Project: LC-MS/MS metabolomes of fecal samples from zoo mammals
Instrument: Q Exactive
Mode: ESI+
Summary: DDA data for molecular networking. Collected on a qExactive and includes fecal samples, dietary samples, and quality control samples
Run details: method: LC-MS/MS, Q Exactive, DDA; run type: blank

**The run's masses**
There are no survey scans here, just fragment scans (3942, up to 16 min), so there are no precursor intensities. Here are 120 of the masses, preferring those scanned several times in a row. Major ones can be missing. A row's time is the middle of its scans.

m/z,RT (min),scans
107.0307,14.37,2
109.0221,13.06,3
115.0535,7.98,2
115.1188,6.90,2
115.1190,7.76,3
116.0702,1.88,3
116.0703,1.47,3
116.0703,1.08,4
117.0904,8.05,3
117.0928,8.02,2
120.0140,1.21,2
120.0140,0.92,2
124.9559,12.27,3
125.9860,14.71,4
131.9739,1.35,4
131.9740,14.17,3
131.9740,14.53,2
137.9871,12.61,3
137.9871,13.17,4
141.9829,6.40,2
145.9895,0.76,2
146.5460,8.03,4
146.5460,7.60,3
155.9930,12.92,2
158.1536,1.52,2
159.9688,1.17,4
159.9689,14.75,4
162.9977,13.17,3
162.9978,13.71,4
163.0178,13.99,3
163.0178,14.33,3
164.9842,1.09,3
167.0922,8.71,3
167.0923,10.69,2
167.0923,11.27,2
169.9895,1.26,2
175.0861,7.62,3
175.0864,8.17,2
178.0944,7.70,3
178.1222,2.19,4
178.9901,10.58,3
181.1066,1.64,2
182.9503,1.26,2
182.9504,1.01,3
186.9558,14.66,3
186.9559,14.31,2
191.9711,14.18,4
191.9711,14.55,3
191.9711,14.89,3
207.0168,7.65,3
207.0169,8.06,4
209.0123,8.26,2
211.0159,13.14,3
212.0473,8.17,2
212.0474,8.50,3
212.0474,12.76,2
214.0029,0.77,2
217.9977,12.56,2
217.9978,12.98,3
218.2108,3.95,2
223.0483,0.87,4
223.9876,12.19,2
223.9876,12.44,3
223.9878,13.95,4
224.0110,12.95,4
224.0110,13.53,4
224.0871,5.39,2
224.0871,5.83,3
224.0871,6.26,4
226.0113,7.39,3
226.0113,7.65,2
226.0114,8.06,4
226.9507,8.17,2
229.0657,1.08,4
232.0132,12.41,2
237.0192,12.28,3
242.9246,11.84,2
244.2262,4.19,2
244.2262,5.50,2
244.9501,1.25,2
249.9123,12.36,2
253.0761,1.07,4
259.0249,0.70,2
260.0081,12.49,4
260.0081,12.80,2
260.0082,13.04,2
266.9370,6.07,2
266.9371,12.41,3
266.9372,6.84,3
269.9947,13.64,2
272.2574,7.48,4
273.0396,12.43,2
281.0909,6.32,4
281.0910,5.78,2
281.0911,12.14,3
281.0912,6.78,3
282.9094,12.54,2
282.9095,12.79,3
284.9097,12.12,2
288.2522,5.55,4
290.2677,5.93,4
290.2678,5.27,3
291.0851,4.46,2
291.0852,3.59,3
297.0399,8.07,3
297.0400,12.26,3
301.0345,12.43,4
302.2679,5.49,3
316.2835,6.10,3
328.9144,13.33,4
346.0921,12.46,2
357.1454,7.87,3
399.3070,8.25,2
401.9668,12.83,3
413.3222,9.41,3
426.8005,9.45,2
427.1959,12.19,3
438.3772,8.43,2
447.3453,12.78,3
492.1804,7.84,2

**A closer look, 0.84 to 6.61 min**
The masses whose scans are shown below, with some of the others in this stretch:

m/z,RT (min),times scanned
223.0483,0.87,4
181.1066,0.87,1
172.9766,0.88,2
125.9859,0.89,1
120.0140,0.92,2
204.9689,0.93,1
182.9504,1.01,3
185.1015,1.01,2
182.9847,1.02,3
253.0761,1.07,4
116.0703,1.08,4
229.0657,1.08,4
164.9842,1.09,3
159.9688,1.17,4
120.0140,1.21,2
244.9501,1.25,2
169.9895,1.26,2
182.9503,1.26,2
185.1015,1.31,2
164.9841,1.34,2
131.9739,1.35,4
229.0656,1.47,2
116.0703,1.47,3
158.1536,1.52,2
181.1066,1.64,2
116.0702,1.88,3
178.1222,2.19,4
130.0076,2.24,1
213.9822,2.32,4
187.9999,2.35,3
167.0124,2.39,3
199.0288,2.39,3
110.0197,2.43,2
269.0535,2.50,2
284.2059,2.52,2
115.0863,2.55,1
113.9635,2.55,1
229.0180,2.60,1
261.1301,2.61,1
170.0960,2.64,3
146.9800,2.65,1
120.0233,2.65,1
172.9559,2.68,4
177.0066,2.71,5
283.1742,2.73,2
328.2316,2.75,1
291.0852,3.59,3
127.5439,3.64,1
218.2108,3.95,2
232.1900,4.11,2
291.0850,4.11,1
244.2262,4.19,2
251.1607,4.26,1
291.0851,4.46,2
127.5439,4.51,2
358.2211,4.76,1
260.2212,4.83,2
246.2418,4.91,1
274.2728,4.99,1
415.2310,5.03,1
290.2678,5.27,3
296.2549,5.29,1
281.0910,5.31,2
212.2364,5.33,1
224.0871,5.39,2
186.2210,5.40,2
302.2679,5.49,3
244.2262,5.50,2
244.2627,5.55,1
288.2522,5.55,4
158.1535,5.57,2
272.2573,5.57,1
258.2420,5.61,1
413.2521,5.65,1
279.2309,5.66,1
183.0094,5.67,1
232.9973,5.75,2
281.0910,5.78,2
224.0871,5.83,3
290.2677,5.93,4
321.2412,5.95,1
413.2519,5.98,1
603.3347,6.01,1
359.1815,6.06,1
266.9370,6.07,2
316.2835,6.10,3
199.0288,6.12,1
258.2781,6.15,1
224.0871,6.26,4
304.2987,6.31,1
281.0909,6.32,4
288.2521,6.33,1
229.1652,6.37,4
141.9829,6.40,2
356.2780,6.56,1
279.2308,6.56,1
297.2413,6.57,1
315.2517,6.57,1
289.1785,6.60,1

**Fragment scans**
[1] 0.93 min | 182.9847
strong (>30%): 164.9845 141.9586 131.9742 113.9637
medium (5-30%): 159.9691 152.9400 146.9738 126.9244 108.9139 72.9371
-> Reads as inorganic or metal-containing ion.

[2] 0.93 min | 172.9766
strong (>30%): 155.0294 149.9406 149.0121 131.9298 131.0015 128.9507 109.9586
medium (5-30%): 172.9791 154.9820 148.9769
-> Reads as inorganic or metal-containing ion.

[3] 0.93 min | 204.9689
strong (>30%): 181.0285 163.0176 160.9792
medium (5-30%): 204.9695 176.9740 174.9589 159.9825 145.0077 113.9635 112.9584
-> Losses from the precursor: CO to 176.9740, CH2O to 174.9589, CO2 to 160.9792. Formula: undetermined. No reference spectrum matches.

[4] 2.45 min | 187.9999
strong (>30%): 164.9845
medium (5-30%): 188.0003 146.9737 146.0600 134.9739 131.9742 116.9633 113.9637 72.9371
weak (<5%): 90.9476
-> Reads as inorganic or metal-containing ion.

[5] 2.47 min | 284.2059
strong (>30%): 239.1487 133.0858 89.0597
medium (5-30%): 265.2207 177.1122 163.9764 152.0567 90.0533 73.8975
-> [M+NH4]+ of C12H26O6; best candidate, uncertain: 3,6,9,12,15-Pentaoxaheptadecan-1-ol, CCOCCOCCOCCOCCOCCO. Likely class: Organooxygen compounds.
Peak formulas, by exact mass: 239.1487 C10H23O6+; 133.0858 C6H13O3+; 89.0597 C4H9O2+
Possible structures for C12H26O6 [M+NH4]+ (probability): 3,6,9,12,15-Pentaoxaheptadecan-1-ol, CCOCCOCCOCCOCCOCCO 0.53; other 0.47

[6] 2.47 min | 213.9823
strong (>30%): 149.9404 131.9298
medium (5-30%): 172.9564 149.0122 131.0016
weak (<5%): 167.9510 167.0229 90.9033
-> Reads as inorganic or metal-containing ion.

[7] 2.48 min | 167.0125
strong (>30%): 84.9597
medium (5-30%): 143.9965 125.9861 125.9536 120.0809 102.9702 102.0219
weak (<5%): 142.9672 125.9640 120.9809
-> Reads as inorganic or metal-containing ion. A better scan would help confirm this.

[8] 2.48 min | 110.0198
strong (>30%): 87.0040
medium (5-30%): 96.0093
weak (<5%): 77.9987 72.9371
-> Reads as inorganic or metal-containing ion.

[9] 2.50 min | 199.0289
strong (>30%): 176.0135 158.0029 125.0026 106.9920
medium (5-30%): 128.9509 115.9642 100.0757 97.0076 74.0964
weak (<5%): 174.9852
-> Formula: undetermined. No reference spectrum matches.

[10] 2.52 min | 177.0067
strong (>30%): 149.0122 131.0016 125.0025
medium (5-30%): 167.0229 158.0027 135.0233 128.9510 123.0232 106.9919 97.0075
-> Probably not a sample metabolite as such: calcium adduct ion, CaC5H8NO2Na+.

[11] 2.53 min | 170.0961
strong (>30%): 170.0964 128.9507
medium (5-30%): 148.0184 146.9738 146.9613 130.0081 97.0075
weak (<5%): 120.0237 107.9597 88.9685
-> Best ion formula, uncertain: C12H12N+.

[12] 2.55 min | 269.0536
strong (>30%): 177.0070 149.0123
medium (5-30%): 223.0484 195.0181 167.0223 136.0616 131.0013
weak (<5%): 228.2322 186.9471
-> Reads as metal adduct ion. A better scan would help confirm this.

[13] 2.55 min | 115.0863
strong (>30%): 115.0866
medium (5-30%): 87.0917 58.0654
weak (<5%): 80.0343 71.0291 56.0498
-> [M+H]+ of C5H10N2O; best candidate, uncertain: 1,3-Dimethyl-2-imidazolidinone, CN1CCN(C)C1=O.
Peak formulas, by exact mass: 115.0866 C5H11N2O+ precursor; 87.0917 C4H11N2+; 58.0654 C3H8N+; 56.0498 C3H6N+
Possible structures for C5H10N2O [M+H]+ (probability): 1,3-Dimethyl-2-imidazolidinone, CN1CCN(C)C1=O 0.68; 1-methylpiperazin-2-one, CN1CCNCC1=O 0.07; other 0.25

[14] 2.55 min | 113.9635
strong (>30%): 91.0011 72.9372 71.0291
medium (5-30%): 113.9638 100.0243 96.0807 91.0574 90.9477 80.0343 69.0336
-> Probably not a sample metabolite as such: iron adduct ion, FeC2H4NO+. A better scan would help confirm this.

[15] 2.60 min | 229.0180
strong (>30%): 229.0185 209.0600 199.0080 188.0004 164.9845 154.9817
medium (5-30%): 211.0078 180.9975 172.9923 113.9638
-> Probably not a sample metabolite as such: iron adduct ion, FeC5H17O4S+.

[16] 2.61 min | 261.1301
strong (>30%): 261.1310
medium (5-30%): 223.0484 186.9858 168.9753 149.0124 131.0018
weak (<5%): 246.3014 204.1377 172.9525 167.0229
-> The ion is C10H22NaO6+. Another ion of the same compound would help confirm this.

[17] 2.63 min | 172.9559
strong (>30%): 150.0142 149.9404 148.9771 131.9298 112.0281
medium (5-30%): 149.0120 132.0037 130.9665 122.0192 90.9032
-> Reads as inorganic or metal-containing ion.

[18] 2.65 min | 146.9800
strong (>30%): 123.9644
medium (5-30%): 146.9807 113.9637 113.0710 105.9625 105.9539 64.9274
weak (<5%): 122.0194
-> Reads as inorganic or metal-containing ion.

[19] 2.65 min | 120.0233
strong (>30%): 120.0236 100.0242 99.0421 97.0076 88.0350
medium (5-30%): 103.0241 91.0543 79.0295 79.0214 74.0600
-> Formula: undetermined. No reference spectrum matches.

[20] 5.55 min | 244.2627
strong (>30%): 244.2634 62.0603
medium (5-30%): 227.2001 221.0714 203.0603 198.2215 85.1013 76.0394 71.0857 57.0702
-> C15H34NO+; most likely C15H33NO as [M+H]+. No structure assigned.
Peak formulas, by exact mass: 244.2634 C15H34NO+ precursor; 198.2215 C13H28N+; 85.1013 C6H13+; 71.0857 C5H11+; 62.0603 C2H8NO+; 57.0702 C4H9+
Possible structures for C15H33NO [M+H]+ (probability): 2-(tridecan-2-ylamino)ethanol, CCCCCCCCCCCC(C)NCCO 0.49; 2-tridecoxyethanamine, CCCCCCCCCCCCCOCCN 0.04; 1-(tridecan-2-ylamino)ethanol, CCCCCCCCCCCC(C)NC(C)O 0.03; other 0.44

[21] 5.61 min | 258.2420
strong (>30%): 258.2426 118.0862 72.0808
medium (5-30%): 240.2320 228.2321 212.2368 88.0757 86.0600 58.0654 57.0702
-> The ion is C15H32NO2+.
Peak formulas, by exact mass: 258.2426 C15H32NO2+ precursor; 240.2320 C15H30NO+; 228.2321 C14H30NO+; 212.2368 C14H30N+; 118.0862 C5H12NO2+; 88.0757 C4H10NO+; 86.0600 C4H8NO+; 72.0808 C4H10N+; 58.0654 C3H8N+; 57.0702 C4H9+

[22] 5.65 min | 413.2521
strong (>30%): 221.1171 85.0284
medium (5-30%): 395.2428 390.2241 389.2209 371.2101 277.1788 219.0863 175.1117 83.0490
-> Best ion formula, uncertain: C22H37O7+.
Peak formulas, by exact mass: 395.2428 C22H35O6+; 277.1788 C17H25O3+; 221.1171 C13H17O3+; 219.0863 C9H15O6+; 175.1117 C12H15O+; 85.0284 C4H5O2+; 83.0490 C5H7O+

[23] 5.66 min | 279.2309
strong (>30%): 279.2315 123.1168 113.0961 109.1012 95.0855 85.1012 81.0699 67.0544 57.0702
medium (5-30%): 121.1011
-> The ion is C18H31O2+. Likely class: Fatty Acyls.
Peak formulas, by exact mass: 279.2315 C18H31O2+ precursor; 123.1168 C9H15+; 121.1011 C9H13+; 113.0961 C7H13O+; 109.1012 C8H13+; 95.0855 C7H11+; 85.1012 C6H13+; 81.0699 C6H9+; 67.0544 C5H7+; 57.0702 C4H9+

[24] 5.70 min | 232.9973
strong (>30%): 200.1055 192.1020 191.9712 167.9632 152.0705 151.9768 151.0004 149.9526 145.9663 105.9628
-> Reads as inorganic or metal-containing ion.

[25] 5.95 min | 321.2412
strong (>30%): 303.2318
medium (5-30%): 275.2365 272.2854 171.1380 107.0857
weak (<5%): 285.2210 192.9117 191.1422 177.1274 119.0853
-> C20H33O3+; most likely C20H32O3 as [M+H]+. No structure assigned.
Peak formulas, by exact mass: 303.2318 C20H31O2+; 285.2210 C20H29O+; 275.2365 C19H31O+; 191.1422 C13H19O+; 177.1274 C12H17O+; 171.1380 C10H19O2+; 107.0857 C8H11+
Possible structures for C20H32O3 [M+H]+ (probability): 6-Oxocativic acid, CC1=CC(=O)C2C(C)(C)CCCC2(C)C1CCC(C)CC(=O)O 0.16; 12,15-Epoxy-13,14-dimethyloctadeca-12,14,16-trienoic acid, CC=Cc1oc(CCCCCCCCCCC(=O)O)c(C)c1C 0.08; other 0.76

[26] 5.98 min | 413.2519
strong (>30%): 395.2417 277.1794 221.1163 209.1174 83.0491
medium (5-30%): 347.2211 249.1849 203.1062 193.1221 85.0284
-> The ion is C22H37O7+.
Peak formulas, by exact mass: 395.2417 C22H35O6+; 347.2211 C21H31O4+; 277.1794 C17H25O3+; 249.1849 C16H25O2+; 221.1163 C13H17O3+; 209.1174 C12H17O3+; 203.1062 C13H15O2+; 193.1221 C12H17O2+; 85.0284 C4H5O2+; 83.0491 C5H7O+

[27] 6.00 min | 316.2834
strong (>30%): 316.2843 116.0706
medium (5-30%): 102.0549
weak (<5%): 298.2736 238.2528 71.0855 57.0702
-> The ion is C18H38NO3+.
Peak formulas, by exact mass: 316.2843 C18H38NO3+ precursor; 298.2736 C18H36NO2+; 116.0706 C5H10NO2+; 102.0549 C4H8NO2+; 71.0855 C5H11+; 57.0702 C4H9+

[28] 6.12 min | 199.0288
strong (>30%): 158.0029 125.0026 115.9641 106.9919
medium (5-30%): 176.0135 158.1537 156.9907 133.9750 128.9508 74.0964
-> Formula: undetermined. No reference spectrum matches.

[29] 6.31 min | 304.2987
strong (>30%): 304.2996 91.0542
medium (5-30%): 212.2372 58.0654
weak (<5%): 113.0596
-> Benzododecinium, CCCCCCCCCCCC[N+](C)(C)Cc1ccccc1 or a close isomer (C21H38N, [M]+). Likely class: Benzene and substituted derivatives.
Peak formulas, by exact mass: 304.2996 C21H38N+ precursor; 212.2372 C14H30N+; 91.0542 C7H7+; 58.0654 C3H8N+

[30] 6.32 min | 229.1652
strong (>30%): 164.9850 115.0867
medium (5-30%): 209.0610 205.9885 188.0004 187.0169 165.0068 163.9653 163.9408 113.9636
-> The ion is C10H21N4O2+.
Peak formulas, by exact mass: 115.0867 C5H11N2O+

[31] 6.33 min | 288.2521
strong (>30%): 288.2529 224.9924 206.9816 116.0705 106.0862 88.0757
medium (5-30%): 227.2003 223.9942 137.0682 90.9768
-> Tentatively Lauryl diethanolamide, CCCCCCCCCCCC(=O)N(CCO)CCO or a related isomer (C16H33NO3, [M+H]+). Likely class: Fatty Acyls.
Peak formulas, by exact mass: 288.2529 C16H34NO3+ precursor; 227.2003 C14H27O2+; 116.0705 C5H10NO2+; 106.0862 C4H12NO2+; 88.0757 C4H10NO+

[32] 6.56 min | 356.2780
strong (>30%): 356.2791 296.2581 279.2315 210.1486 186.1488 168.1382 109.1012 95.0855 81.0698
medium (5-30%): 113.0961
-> The ion is C20H38NO4+.
Peak formulas, by exact mass: 356.2791 C20H38NO4+ precursor; 296.2581 C18H34NO2+; 279.2315 C18H31O2+; 210.1486 C12H20NO2+; 186.1488 C10H20NO2+; 168.1382 C10H18NO+; 113.0961 C7H13O+; 109.1012 C8H13+; 95.0855 C7H11+; 81.0698 C6H9+

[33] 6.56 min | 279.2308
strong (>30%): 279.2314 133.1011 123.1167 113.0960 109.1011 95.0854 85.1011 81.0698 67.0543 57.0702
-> The ion is C18H31O2+.
Peak formulas, by exact mass: 279.2314 C18H31O2+ precursor; 133.1011 C10H13+; 123.1167 C9H15+; 113.0960 C7H13O+; 109.1011 C8H13+; 95.0854 C7H11+; 85.1011 C6H13+; 81.0698 C6H9+; 67.0543 C5H7+; 57.0702 C4H9+

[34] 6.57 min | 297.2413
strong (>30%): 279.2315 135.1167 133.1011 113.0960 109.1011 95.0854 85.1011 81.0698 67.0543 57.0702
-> The ion is C18H33O3+.
Peak formulas, by exact mass: 279.2315 C18H31O2+; 135.1167 C10H15+; 133.1011 C10H13+; 113.0960 C7H13O+; 109.1011 C8H13+; 95.0854 C7H11+; 85.1011 C6H13+; 81.0698 C6H9+; 67.0543 C5H7+; 57.0702 C4H9+

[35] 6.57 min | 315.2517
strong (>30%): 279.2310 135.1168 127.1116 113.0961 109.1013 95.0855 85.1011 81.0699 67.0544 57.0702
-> A weak lead: FA 18:1;O2, C18H34O4, [M+H]+.
Peak formulas, by exact mass: 279.2310 C18H31O2+; 135.1168 C10H15+; 127.1116 C8H15O+; 113.0961 C7H13O+; 109.1013 C8H13+; 95.0855 C7H11+; 85.1011 C6H13+; 81.0699 C6H9+; 67.0544 C5H7+; 57.0702 C4H9+

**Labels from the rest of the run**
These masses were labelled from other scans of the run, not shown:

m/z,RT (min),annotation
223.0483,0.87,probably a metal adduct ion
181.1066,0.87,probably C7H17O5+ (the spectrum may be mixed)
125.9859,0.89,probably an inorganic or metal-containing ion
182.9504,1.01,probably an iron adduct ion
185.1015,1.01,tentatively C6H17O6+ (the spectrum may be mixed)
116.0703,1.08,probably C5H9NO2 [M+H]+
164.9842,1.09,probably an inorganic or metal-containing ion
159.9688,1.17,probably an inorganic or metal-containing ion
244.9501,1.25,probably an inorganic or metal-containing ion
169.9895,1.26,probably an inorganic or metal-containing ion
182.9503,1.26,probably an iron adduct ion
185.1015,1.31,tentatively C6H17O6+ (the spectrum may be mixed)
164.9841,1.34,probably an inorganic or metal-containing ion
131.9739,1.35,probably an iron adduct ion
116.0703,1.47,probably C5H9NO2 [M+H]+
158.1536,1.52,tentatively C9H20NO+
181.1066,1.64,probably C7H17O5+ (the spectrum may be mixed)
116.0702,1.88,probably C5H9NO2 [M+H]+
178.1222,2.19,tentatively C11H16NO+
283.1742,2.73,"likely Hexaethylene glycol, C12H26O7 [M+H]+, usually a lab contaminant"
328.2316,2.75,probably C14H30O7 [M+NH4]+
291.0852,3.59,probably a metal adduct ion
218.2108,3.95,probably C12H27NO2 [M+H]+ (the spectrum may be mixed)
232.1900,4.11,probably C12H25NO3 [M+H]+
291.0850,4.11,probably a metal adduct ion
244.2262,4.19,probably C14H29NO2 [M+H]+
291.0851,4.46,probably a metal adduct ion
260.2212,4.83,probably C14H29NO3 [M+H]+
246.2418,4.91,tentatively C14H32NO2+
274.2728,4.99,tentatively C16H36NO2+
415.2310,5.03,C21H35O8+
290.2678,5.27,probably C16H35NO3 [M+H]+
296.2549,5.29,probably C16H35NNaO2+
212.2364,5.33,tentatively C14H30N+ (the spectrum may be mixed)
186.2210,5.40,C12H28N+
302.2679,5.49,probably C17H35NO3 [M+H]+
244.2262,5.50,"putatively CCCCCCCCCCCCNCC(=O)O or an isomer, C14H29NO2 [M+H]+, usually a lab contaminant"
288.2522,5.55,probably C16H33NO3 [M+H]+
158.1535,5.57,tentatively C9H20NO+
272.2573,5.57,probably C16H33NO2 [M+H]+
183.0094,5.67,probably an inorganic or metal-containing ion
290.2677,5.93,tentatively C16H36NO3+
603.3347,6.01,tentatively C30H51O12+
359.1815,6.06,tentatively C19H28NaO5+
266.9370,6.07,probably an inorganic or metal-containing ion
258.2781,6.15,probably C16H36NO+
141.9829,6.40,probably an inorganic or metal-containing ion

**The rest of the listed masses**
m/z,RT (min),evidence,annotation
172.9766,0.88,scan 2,probably an inorganic or metal-containing ion
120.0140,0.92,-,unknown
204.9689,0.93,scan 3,unknown
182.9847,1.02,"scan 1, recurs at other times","probably an inorganic or metal-containing ion (perhaps background, or a peak's tail)"
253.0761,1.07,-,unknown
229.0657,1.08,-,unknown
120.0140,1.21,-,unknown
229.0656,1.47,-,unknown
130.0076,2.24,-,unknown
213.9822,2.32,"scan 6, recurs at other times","probably an inorganic or metal-containing ion (perhaps background, or a peak's tail)"
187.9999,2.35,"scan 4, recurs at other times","probably an inorganic or metal-containing ion (perhaps background, or a peak's tail)"
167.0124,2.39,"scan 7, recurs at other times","probably an inorganic or metal-containing ion (perhaps background, or a peak's tail)"
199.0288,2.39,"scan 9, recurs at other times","unknown (perhaps background, or a peak's tail)"
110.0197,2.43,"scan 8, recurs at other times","probably an inorganic or metal-containing ion (perhaps background, or a peak's tail)"
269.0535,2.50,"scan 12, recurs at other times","probably a metal adduct ion (perhaps background, or a peak's tail)"
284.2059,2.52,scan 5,"tentatively 3,6,9,12,15-Pentaoxaheptadecan-1-ol, C12H26O6 [M+NH4]+, usually a lab contaminant"
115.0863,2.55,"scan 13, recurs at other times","tentatively 1,3-Dimethyl-2-imidazolidinone, C5H10N2O [M+H]+ (perhaps background, or a peak's tail)"
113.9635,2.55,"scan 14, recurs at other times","probably an iron adduct ion (perhaps background, or a peak's tail)"
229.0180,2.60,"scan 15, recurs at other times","probably an iron adduct ion (perhaps background, or a peak's tail)"
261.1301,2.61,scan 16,probably C10H22NaO6+
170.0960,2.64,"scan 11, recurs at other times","tentatively C12H12N+ (perhaps background, or a peak's tail)"
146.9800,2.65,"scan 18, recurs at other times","probably an inorganic or metal-containing ion (perhaps background, or a peak's tail)"
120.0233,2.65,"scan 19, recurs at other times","unknown (perhaps background, or a peak's tail)"
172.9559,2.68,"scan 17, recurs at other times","probably an inorganic or metal-containing ion (perhaps background, or a peak's tail)"
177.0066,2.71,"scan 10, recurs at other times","probably a calcium adduct ion (perhaps background, or a peak's tail)"
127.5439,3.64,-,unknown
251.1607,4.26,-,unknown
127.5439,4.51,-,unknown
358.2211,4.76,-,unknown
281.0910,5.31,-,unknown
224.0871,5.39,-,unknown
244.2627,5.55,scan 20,probably C15H33NO [M+H]+
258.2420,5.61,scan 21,C15H32NO2+
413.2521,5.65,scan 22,tentatively C22H37O7+
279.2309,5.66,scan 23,C18H31O2+
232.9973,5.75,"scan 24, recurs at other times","probably an inorganic or metal-containing ion (perhaps background, or a peak's tail)"
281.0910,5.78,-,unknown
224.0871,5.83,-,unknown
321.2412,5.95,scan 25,probably C20H32O3 [M+H]+
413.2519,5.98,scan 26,C22H37O7+
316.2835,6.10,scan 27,C18H38NO3+
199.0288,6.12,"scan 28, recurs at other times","unknown (perhaps background, or a peak's tail)"
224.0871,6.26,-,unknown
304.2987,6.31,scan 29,"Benzododecinium or an isomer, C21H38N [M]+, usually a lab contaminant"
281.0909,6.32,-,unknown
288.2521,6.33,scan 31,"tentatively Lauryl diethanolamide or an isomer, C16H33NO3 [M+H]+, usually a lab contaminant"
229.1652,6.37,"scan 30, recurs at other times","C10H21N4O2+ (perhaps background, or a peak's tail)"
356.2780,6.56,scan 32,C20H38NO4+
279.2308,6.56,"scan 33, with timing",probably [M+H-2H2O]+ of the molecule that gives 315.2517 (tentatively FA 18:1;O2)
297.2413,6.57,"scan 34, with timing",probably [M+H-H2O]+ of the molecule that gives 315.2517 (tentatively FA 18:1;O2)
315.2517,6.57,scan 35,"tentatively FA 18:1;O2, C18H34O4 [M+H]+"
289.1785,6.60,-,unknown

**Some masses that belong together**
- At 6.57 min, 3 masses probably come from one molecule, tentatively FA 18:1;O2 (C18H34O4): 315.2517 [M+H]+, 297.2413 [M+H-H2O]+ and 279.2308 [M+H-2H2O]+.